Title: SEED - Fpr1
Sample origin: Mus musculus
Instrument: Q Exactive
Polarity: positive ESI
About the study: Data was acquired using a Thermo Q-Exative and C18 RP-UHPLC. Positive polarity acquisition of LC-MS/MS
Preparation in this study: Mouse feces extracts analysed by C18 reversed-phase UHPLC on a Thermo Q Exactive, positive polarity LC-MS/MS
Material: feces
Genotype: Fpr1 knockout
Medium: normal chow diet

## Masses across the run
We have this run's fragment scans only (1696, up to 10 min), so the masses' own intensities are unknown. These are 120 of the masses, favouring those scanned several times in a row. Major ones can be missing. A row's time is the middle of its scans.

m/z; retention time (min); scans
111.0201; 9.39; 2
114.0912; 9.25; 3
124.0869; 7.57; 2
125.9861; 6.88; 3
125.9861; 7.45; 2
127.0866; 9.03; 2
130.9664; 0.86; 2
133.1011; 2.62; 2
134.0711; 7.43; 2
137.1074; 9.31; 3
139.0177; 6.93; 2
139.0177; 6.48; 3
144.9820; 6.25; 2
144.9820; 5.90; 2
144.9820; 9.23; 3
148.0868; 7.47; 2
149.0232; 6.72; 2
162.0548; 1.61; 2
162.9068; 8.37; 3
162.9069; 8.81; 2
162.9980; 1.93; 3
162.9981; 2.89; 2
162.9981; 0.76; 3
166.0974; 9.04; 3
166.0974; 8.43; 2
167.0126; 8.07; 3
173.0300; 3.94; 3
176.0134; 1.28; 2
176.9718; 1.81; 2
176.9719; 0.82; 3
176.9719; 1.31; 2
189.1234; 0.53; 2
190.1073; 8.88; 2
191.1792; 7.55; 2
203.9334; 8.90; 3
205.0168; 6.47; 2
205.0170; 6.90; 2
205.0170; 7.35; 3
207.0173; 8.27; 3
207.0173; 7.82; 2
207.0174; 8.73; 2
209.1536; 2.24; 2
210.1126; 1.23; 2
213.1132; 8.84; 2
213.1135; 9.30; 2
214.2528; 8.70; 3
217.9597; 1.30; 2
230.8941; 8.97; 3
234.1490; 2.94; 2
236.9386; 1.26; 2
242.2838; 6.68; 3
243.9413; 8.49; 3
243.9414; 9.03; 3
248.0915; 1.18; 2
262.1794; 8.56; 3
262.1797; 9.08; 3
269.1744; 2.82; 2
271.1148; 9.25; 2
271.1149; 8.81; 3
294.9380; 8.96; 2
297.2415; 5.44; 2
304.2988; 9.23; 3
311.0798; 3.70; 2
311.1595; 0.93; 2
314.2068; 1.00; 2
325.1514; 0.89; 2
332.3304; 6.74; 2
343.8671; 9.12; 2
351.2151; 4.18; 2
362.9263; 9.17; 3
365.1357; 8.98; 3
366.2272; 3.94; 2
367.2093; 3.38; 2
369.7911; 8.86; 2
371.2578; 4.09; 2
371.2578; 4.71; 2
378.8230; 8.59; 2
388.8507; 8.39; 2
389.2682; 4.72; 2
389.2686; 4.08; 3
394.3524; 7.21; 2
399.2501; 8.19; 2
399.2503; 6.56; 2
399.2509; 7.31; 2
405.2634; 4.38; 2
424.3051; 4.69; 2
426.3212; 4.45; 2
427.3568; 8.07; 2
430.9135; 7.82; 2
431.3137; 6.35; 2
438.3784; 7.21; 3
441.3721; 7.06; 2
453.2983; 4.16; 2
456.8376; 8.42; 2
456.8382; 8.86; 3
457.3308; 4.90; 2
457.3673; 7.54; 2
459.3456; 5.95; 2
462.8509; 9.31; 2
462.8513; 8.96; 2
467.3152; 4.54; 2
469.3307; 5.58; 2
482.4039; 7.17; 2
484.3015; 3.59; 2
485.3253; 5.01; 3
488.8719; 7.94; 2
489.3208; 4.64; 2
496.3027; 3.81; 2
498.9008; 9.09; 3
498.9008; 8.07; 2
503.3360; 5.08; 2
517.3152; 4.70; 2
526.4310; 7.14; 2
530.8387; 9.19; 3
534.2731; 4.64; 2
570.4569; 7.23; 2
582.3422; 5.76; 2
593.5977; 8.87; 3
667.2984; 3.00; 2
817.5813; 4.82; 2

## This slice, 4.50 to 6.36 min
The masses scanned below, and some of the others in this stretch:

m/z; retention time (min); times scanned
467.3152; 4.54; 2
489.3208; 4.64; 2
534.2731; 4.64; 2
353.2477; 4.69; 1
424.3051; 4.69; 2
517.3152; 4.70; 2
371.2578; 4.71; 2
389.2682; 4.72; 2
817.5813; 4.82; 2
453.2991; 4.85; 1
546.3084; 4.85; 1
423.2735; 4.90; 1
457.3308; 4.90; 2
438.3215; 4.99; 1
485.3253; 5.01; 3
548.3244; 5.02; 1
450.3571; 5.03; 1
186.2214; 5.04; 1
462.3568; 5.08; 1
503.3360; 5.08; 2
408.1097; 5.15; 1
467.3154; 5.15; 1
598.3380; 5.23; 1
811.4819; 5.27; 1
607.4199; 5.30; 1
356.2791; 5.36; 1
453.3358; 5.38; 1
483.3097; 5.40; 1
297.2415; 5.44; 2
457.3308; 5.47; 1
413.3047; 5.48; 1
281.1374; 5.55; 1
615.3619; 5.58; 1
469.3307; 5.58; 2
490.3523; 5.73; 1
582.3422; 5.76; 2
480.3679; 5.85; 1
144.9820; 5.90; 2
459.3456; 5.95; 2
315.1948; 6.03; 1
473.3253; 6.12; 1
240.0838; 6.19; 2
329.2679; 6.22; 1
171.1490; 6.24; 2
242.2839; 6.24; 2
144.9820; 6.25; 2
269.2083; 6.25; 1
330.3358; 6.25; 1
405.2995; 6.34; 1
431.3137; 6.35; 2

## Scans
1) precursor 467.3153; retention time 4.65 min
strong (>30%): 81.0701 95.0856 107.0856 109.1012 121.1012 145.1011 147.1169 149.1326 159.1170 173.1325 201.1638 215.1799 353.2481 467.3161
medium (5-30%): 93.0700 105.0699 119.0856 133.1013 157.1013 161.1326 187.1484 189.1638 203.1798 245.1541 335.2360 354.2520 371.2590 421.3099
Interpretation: Ion formula C30H43O4+; adduct and structure open. Estimated probability 0.99.
Fragment ions:
- m/z 81.0701 C6H9+
- m/z 93.0700 C7H9+
- m/z 95.0856 C7H11+
- m/z 105.0699 C8H9+
- m/z 107.0856 C8H11+
- m/z 109.1012 C8H13+
- m/z 119.0856 C9H11+
- m/z 121.1012 C9H13+
- m/z 133.1013 C10H13+
- m/z 145.1011 C11H13+
- m/z 147.1169 C11H15+
- m/z 149.1326 C11H17+
- m/z 157.1013 C12H13+
- m/z 159.1170 C12H15+
- m/z 161.1326 C12H17+
- m/z 173.1325 C13H17+
- m/z 187.1484 C14H19+
- m/z 189.1638 C14H21+
- m/z 201.1638 C15H21+
- m/z 203.1798 C15H23+
- m/z 215.1799 C16H23+
- m/z 245.1541 C16H21O2+
- m/z 335.2360 C24H31O+
- m/z 353.2481 C24H33O2+
- m/z 371.2590 C24H35O3+
- m/z 421.3099 C29H41O2+
- m/z 467.3161 C30H43O4+ precursor

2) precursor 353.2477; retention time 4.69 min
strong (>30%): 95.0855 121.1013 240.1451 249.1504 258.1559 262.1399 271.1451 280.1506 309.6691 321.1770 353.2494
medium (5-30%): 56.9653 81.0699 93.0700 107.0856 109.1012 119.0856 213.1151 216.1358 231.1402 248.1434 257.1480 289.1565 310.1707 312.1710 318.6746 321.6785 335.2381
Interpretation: Ion formula probably C24H33O2+. This scan alone may not settle the call. Much of the strong signal is not assigned to this ion.

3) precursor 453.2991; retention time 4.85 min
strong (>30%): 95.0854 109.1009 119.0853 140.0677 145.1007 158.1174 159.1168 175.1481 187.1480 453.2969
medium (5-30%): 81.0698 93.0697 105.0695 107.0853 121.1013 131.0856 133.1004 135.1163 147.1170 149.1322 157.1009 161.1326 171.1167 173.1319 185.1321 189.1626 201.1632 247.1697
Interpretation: Ion formula C29H41O4+; adduct and structure open. Estimated probability 0.98.
Fragment ions:
- m/z 81.0698 C6H9+
- m/z 93.0697 C7H9+
- m/z 95.0854 C7H11+
- m/z 105.0695 C8H9+
- m/z 107.0853 C8H11+
- m/z 109.1009 C8H13+
- m/z 119.0853 C9H11+
- m/z 121.1013 C9H13+
- m/z 131.0856 C10H11+
- m/z 133.1004 C10H13+
- m/z 135.1163 C10H15+
- m/z 145.1007 C11H13+
- m/z 147.1170 C11H15+
- m/z 149.1322 C11H17+
- m/z 157.1009 C12H13+
- m/z 159.1168 C12H15+
- m/z 161.1326 C12H17+
- m/z 171.1167 C13H15+
- m/z 173.1319 C13H17+
- m/z 175.1481 C13H19+
- m/z 185.1321 C14H17+
- m/z 187.1480 C14H19+
- m/z 201.1632 C15H21+
- m/z 247.1697 C16H23O2+
- m/z 453.2969 C29H41O4+ precursor

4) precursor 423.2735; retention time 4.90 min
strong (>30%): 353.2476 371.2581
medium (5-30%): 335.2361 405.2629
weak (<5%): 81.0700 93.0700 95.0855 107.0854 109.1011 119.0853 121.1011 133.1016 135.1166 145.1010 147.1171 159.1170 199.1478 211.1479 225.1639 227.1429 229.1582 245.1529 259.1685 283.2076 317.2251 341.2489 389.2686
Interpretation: Level 3: related to the [M+H]+ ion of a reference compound, CC(CCC(=O)OCC=CCO)C1CCC2C3C(=O)C(O)C4CC(O)CCC4(C)C3CCC12C, with -C4H6 (-54.0470 Da). Ion C24H39O6+, neutral C24H38O6. The formula is firmer than the structure.
Fragment ions:
- m/z 81.0700 C6H9+
- m/z 93.0700 C7H9+
- m/z 95.0855 C7H11+
- m/z 107.0854 C8H11+
- m/z 119.0853 C9H11+
- m/z 121.1011 C9H13+
- m/z 133.1016 C10H13+
- m/z 135.1166 C10H15+
- m/z 145.1010 C11H13+
- m/z 147.1171 C11H15+
- m/z 159.1170 C12H15+
- m/z 199.1478 C15H19+
- m/z 211.1479 C16H19+
- m/z 225.1639 C17H21+
- m/z 405.2629 C24H37O5+

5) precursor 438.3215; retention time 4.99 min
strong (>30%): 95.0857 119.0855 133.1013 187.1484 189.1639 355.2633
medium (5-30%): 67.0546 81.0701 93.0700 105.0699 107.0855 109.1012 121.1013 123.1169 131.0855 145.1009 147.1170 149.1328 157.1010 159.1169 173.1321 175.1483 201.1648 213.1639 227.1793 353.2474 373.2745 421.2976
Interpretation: Ion formula probably C25H44NO5+. Estimated probability 0.85.
Fragment ions:
- m/z 67.0546 C5H7+
- m/z 81.0701 C6H9+
- m/z 93.0700 C7H9+
- m/z 95.0857 C7H11+
- m/z 105.0699 C8H9+
- m/z 107.0855 C8H11+
- m/z 109.1012 C8H13+
- m/z 119.0855 C9H11+
- m/z 121.1013 C9H13+
- m/z 123.1169 C9H15+
- m/z 131.0855 C10H11+
- m/z 133.1013 C10H13+
- m/z 145.1009 C11H13+
- m/z 147.1170 C11H15+
- m/z 149.1328 C11H17+
- m/z 157.1010 C12H13+
- m/z 159.1169 C12H15+
- m/z 173.1321 C13H17+
- m/z 175.1483 C13H19+
- m/z 187.1484 C14H19+
- m/z 189.1639 C14H21+
- m/z 213.1639 C16H21+
- m/z 227.1793 C17H23+
- m/z 353.2474 C24H33O2+
- m/z 355.2633 C24H35O2+
- m/z 373.2745 C24H37O3+

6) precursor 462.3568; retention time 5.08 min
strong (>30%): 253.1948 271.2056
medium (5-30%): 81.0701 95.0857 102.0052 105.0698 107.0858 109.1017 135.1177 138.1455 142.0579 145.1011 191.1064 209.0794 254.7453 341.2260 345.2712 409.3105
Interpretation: Ion C28H48NO4+, likely [M+NH4]+ of C28H44O4; structure open. Estimated probability 0.98. Likely class: Steroids and steroid derivatives.
Fragment ions:
- m/z 81.0701 C6H9+
- m/z 95.0857 C7H11+
- m/z 105.0698 C8H9+
- m/z 107.0858 C8H11+
- m/z 109.1017 C8H13+
- m/z 135.1177 C10H15+
- m/z 145.1011 C11H13+
- m/z 191.1064 C12H15O2+
- m/z 253.1948 C19H25+
- m/z 271.2056 C19H27O+
- m/z 409.3105 C28H41O2+

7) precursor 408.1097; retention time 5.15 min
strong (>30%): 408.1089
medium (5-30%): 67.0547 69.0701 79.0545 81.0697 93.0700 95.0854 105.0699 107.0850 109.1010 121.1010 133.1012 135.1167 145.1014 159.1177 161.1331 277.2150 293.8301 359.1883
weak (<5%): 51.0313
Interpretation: Ion C18H19N5NaO3S+, likely [M+Na]+ of C18H19N5O3S; structure open. Estimated probability 0.93. Likely class: Benzene and substituted derivatives. This ion alone may not settle the call.
Fragment ions:
- m/z 67.0547 C5H7+
- m/z 69.0701 C5H9+
- m/z 79.0545 C6H7+
- m/z 81.0697 C6H9+
- m/z 93.0700 C7H9+
- m/z 95.0854 C7H11+
- m/z 105.0699 C8H9+
- m/z 107.0850 C8H11+
- m/z 109.1010 C8H13+
- m/z 121.1010 C9H13+
- m/z 133.1012 C10H13+
- m/z 135.1167 C10H15+
- m/z 145.1014 C11H13+
- m/z 159.1177 C12H15+
- m/z 161.1331 C12H17+
- m/z 408.1089 C18H19N5NaO3S+ precursor

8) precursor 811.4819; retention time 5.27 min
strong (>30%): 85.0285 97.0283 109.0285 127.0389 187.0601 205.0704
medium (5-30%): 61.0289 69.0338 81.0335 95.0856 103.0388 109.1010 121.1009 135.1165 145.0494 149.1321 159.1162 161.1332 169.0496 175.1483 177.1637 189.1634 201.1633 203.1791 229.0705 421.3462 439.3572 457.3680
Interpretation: Ion C43H71O14+, likely [M+H]+ of C43H70O14; structure open. Estimated probability 0.97. Likely class: Prenol lipids.
Fragment ions:
- m/z 61.0289 C2H5O2+
- m/z 69.0338 C4H5O+
- m/z 81.0335 C5H5O+
- m/z 85.0285 C4H5O2+
- m/z 95.0856 C7H11+
- m/z 97.0283 C5H5O2+
- m/z 103.0388 C4H7O3+
- m/z 109.0285 C6H5O2+
- m/z 109.1010 C8H13+
- m/z 121.1009 C9H13+
- m/z 127.0389 C6H7O3+
- m/z 135.1165 C10H15+
- m/z 145.0494 C6H9O4+
- m/z 149.1321 C11H17+
- m/z 159.1162 C12H15+
- m/z 161.1332 C12H17+
- m/z 169.0496 C8H9O4+
- m/z 175.1483 C13H19+
- m/z 177.1637 C13H21+
- m/z 187.0601 C8H11O5+
- m/z 189.1634 C14H21+
- m/z 201.1633 C15H21+
- m/z 203.1791 C15H23+
- m/z 205.0704 C8H13O6+
- m/z 229.0705 C10H13O6+
- m/z 421.3462 C30H45O+
- m/z 439.3572 C30H47O2+
- m/z 457.3680 C30H49O3+

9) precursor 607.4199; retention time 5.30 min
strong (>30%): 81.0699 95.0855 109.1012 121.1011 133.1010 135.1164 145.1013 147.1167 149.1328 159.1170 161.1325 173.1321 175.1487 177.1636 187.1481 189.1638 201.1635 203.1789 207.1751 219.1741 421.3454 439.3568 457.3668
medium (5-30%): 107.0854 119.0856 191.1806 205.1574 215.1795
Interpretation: Ion C35H59O8+, likely [M+H]+ of C35H58O8; structure open. Estimated probability 0.96.
Candidates for C35H58O8 [M+H]+, with the chance of each:
- CC1(C)CC2C3=CCC4C5(C)CCC(O)C(C)(CO)C5CCC4(C)C3(C)CCC2(C)C(OC2OCC(O)C(O)C2O)C1O: 0.13
- CC1(C)CC2C3=CCC4C5(C)CCC(O)C(C)(CO)C5CCC4(C)C3(C)CCC2(C)C(O)C1OC1OCC(O)C(O)C1O: 0.05
- other: 0.82
Fragment ions:
- m/z 81.0699 C6H9+
- m/z 95.0855 C7H11+
- m/z 107.0854 C8H11+
- m/z 109.1012 C8H13+
- m/z 119.0856 C9H11+
- m/z 121.1011 C9H13+
- m/z 133.1010 C10H13+
- m/z 135.1164 C10H15+
- m/z 145.1013 C11H13+
- m/z 147.1167 C11H15+
- m/z 149.1328 C11H17+
- m/z 159.1170 C12H15+
- m/z 161.1325 C12H17+
- m/z 173.1321 C13H17+
- m/z 175.1487 C13H19+
- m/z 177.1636 C13H21+
- m/z 187.1481 C14H19+
- m/z 189.1638 C14H21+
- m/z 201.1635 C15H21+
- m/z 203.1789 C15H23+
- m/z 207.1751 C14H23O+
- m/z 215.1795 C16H23+
- m/z 219.1741 C15H23O+
- m/z 439.3568 C30H47O2+
- m/z 457.3668 C30H49O3+

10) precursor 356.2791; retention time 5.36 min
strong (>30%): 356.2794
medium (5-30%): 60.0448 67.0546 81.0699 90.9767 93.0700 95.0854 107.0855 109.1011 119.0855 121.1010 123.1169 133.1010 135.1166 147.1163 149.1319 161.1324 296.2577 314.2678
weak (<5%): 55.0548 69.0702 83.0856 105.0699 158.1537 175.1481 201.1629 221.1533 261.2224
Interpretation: Ion formula C20H38NO4+; adduct and structure open. Estimated probability 1.00.
Fragment ions:
- m/z 55.0548 C4H7+
- m/z 60.0448 C2H6NO+
- m/z 67.0546 C5H7+
- m/z 69.0702 C5H9+
- m/z 81.0699 C6H9+
- m/z 83.0856 C6H11+
- m/z 93.0700 C7H9+
- m/z 95.0854 C7H11+
- m/z 105.0699 C8H9+
- m/z 107.0855 C8H11+
- m/z 109.1011 C8H13+
- m/z 119.0855 C9H11+
- m/z 121.1010 C9H13+
- m/z 123.1169 C9H15+
- m/z 133.1010 C10H13+
- m/z 135.1166 C10H15+
- m/z 147.1163 C11H15+
- m/z 149.1319 C11H17+
- m/z 158.1537 C9H20NO+
- m/z 161.1324 C12H17+
- m/z 175.1481 C13H19+
- m/z 261.2224 C18H29O+
- m/z 296.2577 C18H34NO2+
- m/z 314.2678 C18H36NO3+
- m/z 356.2794 C20H38NO4+ precursor

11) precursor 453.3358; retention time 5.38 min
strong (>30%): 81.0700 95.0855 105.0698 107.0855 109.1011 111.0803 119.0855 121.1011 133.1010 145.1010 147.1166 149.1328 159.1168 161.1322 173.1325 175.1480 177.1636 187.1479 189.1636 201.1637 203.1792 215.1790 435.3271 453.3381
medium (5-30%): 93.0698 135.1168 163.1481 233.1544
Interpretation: Ion formula C30H45O3+; adduct and structure open. Estimated probability 1.00. Likely class: Prenol lipids.
Fragment ions:
- m/z 81.0700 C6H9+
- m/z 93.0698 C7H9+
- m/z 95.0855 C7H11+
- m/z 105.0698 C8H9+
- m/z 107.0855 C8H11+
- m/z 109.1011 C8H13+
- m/z 111.0803 C7H11O+
- m/z 119.0855 C9H11+
- m/z 121.1011 C9H13+
- m/z 133.1010 C10H13+
- m/z 135.1168 C10H15+
- m/z 145.1010 C11H13+
- m/z 147.1166 C11H15+
- m/z 149.1328 C11H17+
- m/z 159.1168 C12H15+
- m/z 161.1322 C12H17+
- m/z 163.1481 C12H19+
- m/z 173.1325 C13H17+
- m/z 175.1480 C13H19+
- m/z 177.1636 C13H21+
- m/z 187.1479 C14H19+
- m/z 189.1636 C14H21+
- m/z 201.1637 C15H21+
- m/z 203.1792 C15H23+
- m/z 215.1790 C16H23+
- m/z 233.1544 C15H21O2+
- m/z 435.3271 C30H43O2+
- m/z 453.3381 C30H45O3+ precursor

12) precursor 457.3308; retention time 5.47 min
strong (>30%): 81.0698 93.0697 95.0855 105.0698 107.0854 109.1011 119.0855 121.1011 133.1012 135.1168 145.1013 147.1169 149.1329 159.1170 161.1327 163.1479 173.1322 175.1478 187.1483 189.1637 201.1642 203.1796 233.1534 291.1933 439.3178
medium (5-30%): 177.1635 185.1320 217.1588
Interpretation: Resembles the [M+H]+ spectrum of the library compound (CC(=CCCC(C)C1CCC2(C)C3=CCC4C(C)(C)C(=O)CCC4(C)C3CCC12C)C(=O)O, m/z 455.3520); the precursor differs by +O -CH2. That gives C29H44O4 ([M+H]+). The formula is firmer than the structure.
Fragment ions:
- m/z 81.0698 C6H9+
- m/z 93.0697 C7H9+
- m/z 95.0855 C7H11+
- m/z 105.0698 C8H9+
- m/z 107.0854 C8H11+
- m/z 109.1011 C8H13+
- m/z 119.0855 C9H11+
- m/z 121.1011 C9H13+
- m/z 133.1012 C10H13+
- m/z 135.1168 C10H15+
- m/z 145.1013 C11H13+
- m/z 147.1169 C11H15+
- m/z 149.1329 C11H17+
- m/z 159.1170 C12H15+
- m/z 161.1327 C12H17+
- m/z 163.1479 C12H19+
- m/z 173.1322 C13H17+
- m/z 175.1478 C13H19+
- m/z 187.1483 C14H19+
- m/z 189.1637 C14H21+
- m/z 201.1642 C15H21+
- m/z 203.1796 C15H23+
- m/z 217.1588 C15H21O+

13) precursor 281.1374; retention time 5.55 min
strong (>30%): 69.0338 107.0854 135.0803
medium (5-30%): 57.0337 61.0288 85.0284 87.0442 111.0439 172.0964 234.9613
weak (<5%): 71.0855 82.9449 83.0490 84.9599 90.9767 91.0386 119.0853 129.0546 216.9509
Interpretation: Ion formula C15H21O5+; adduct and structure open. Estimated probability 1.00.
Candidates for C15H22O6 [M+H-H2O]+, with the chance of each:
- Cc1ccc(C2OC(CO)C(O)C(C(O)CO)O2)cc1C: 0.27
- Cc1ccc(C2OCC(O)C(C(O)C(O)CO)O2)cc1C: 0.09
- Cc1ccc(C2OCC(O)C(C(O)C(O)CO)O2)c(C)c1: 0.07
- other: 0.57
Fragment ions:
- m/z 57.0337 C3H5O+
- m/z 61.0288 C2H5O2+
- m/z 69.0338 C4H5O+
- m/z 83.0490 C5H7O+
- m/z 85.0284 C4H5O2+
- m/z 87.0442 C4H7O2+
- m/z 107.0854 C8H11+
- m/z 111.0439 C6H7O2+
- m/z 119.0853 C9H11+
- m/z 129.0546 C6H9O3+
- m/z 135.0803 C9H11O+

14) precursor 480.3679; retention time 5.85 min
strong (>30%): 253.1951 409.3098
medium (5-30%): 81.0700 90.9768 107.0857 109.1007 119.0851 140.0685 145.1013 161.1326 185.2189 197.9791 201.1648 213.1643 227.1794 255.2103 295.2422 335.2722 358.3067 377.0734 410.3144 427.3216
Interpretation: Ion C28H50NO5+, likely [M+NH4]+ of C28H46O5; structure open. Estimated probability 0.92. Likely class: Steroids and steroid derivatives.
Fragment ions:
- m/z 81.0700 C6H9+
- m/z 107.0857 C8H11+
- m/z 109.1007 C8H13+
- m/z 119.0851 C9H11+
- m/z 145.1013 C11H13+
- m/z 161.1326 C12H17+
- m/z 213.1643 C16H21+
- m/z 227.1794 C17H23+
- m/z 253.1951 C19H25+
- m/z 255.2103 C19H27+
- m/z 335.2722 C25H35+
- m/z 409.3098 C28H41O2+
- m/z 427.3216 C28H43O3+

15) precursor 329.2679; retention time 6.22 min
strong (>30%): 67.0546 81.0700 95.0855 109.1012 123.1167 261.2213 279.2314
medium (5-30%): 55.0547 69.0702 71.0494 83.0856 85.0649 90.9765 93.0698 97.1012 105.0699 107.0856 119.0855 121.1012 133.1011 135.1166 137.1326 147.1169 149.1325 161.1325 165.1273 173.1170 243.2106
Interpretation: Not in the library, but it fragments like FA 18:1;O2 offset by +14.0157 = +CH2. Ion C19H37O4+, neutral C19H36O4. Most simply one more CH2 (methylated form or homolog), position undetermined. The scaffold is a hypothesis.
Fragment ions:
- m/z 55.0547 C4H7+
- m/z 67.0546 C5H7+
- m/z 69.0702 C5H9+
- m/z 71.0494 C4H7O+
- m/z 81.0700 C6H9+
- m/z 83.0856 C6H11+
- m/z 85.0649 C5H9O+
- m/z 93.0698 C7H9+
- m/z 95.0855 C7H11+
- m/z 97.1012 C7H13+
- m/z 105.0699 C8H9+
- m/z 107.0856 C8H11+
- m/z 109.1012 C8H13+
- m/z 119.0855 C9H11+
- m/z 121.1012 C9H13+
- m/z 123.1167 C9H15+
- m/z 133.1011 C10H13+
- m/z 135.1166 C10H15+
- m/z 137.1326 C10H17+
- m/z 147.1169 C11H15+
- m/z 149.1325 C11H17+
- m/z 161.1325 C12H17+
- m/z 261.2213 C18H29O+
- m/z 279.2314 C18H31O2+

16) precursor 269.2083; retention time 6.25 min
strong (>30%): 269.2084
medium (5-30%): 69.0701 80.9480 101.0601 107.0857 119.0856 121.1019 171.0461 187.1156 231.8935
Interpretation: By mass alone: 69.0701 C5H9+.

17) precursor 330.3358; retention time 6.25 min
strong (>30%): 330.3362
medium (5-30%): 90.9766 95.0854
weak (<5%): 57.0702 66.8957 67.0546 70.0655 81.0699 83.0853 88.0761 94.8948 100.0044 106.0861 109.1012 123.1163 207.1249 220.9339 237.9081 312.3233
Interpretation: Ion formula probably C20H44NO2+. The call may need more than this one scan. Estimated probability 0.58.
Fragment ions:
- m/z 57.0702 C4H9+
- m/z 67.0546 C5H7+
- m/z 81.0699 C6H9+
- m/z 83.0853 C6H11+
- m/z 95.0854 C7H11+
- m/z 109.1012 C8H13+
- m/z 123.1163 C9H15+
- m/z 330.3362 C20H44NO2+ precursor

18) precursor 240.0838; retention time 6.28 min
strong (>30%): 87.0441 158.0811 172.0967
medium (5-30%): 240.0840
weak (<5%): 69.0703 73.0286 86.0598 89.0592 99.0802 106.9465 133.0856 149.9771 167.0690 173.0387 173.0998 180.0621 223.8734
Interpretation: Ion C9H15NNaO5+, likely [M+Na]+ of C9H15NO5; structure open. This ion alone may not settle the call. Estimated probability 0.85.
Fragment ions:
- m/z 73.0286 C3H5O2+
- m/z 86.0598 C4H8NO+
- m/z 87.0441 C4H7O2+
- m/z 158.0811 C7H12NO3+
- m/z 172.0967 C8H14NO3+
- m/z 240.0840 C9H15NNaO5+ precursor

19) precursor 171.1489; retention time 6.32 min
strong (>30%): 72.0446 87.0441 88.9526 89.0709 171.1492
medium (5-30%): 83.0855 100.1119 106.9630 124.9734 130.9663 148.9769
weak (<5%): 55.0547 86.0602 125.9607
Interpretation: Ion C9H19N2O+, likely [M+H]+ of C9H18N2O; structure open.

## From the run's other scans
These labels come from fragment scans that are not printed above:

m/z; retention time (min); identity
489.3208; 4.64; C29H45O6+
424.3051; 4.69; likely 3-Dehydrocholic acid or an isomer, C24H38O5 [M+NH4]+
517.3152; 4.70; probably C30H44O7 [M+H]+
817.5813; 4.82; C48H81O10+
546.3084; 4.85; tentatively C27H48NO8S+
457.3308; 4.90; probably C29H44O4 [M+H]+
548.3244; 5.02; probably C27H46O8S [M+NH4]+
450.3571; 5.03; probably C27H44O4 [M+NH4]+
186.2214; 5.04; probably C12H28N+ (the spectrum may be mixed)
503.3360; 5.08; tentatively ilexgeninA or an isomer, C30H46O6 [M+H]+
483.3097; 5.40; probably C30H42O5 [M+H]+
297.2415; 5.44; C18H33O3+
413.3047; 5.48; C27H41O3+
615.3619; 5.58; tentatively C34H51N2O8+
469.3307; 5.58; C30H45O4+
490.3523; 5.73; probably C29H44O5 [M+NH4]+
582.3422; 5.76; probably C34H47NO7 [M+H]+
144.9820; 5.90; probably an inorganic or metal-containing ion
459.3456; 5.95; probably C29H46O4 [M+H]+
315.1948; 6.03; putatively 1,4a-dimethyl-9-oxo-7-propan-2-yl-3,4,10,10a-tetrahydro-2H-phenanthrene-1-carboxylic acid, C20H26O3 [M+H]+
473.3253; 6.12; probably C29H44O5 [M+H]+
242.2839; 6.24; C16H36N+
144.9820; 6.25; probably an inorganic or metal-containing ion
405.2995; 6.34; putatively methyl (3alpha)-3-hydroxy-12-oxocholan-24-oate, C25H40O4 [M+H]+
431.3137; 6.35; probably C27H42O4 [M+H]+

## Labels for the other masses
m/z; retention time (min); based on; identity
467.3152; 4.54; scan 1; C30H43O4+
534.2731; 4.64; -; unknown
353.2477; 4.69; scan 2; tentatively C24H33O2+ (the spectrum may be mixed)
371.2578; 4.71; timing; probably [M+H-2H2O]+ of the molecule that gives 424.3051 (likely 3-Dehydrocholic acid or an isomer)
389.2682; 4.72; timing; probably [M+H-H2O]+ of the molecule that gives 424.3051 (likely 3-Dehydrocholic acid or an isomer)
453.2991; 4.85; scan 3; C29H41O4+
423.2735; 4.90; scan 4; probably C24H38O6 [M+H]+
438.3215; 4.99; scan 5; tentatively C25H44NO5+
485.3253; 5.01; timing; probably [M+H-H2O]+ of the molecule that gives 503.3360 (tentatively ilexgeninA or an isomer)
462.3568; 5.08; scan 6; probably C28H44O4 [M+NH4]+
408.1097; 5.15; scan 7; probably C18H19N5O3S [M+Na]+
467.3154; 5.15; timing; probably [M+H-2H2O]+ of the molecule that gives 503.3360 (tentatively ilexgeninA or an isomer)
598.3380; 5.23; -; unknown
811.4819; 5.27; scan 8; probably C43H70O14 [M+H]+
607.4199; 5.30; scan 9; probably C35H58O8 [M+H]+
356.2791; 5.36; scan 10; C20H38NO4+
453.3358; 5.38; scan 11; C30H45O3+
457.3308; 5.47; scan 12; probably C29H44O4 [M+H]+
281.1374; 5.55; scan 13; C15H21O5+
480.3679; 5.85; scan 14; probably C28H46O5 [M+NH4]+
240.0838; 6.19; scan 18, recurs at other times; probably C9H15NO5 [M+Na]+ (perhaps background, or a peak's tail)
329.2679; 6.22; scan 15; C19H37O4+
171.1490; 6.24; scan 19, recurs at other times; probably C9H18N2O [M+H]+ (perhaps background, or a peak's tail)
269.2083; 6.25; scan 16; unknown
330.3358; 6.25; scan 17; tentatively C20H44NO2+

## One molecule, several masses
- At 4.69 min, 3 masses probably come from one molecule, likely 3-Dehydrocholic acid or an isomer (C24H38O5): 424.3051 [M+NH4]+, 389.2682 [M+H-H2O]+ and 371.2578 [M+H-2H2O]+.
- At 5.08 min, 3 masses probably come from one molecule, tentatively ilexgeninA or an isomer (C30H46O6): 503.3360 [M+H]+, 485.3253 [M+H-H2O]+ and 467.3154 [M+H-2H2O]+.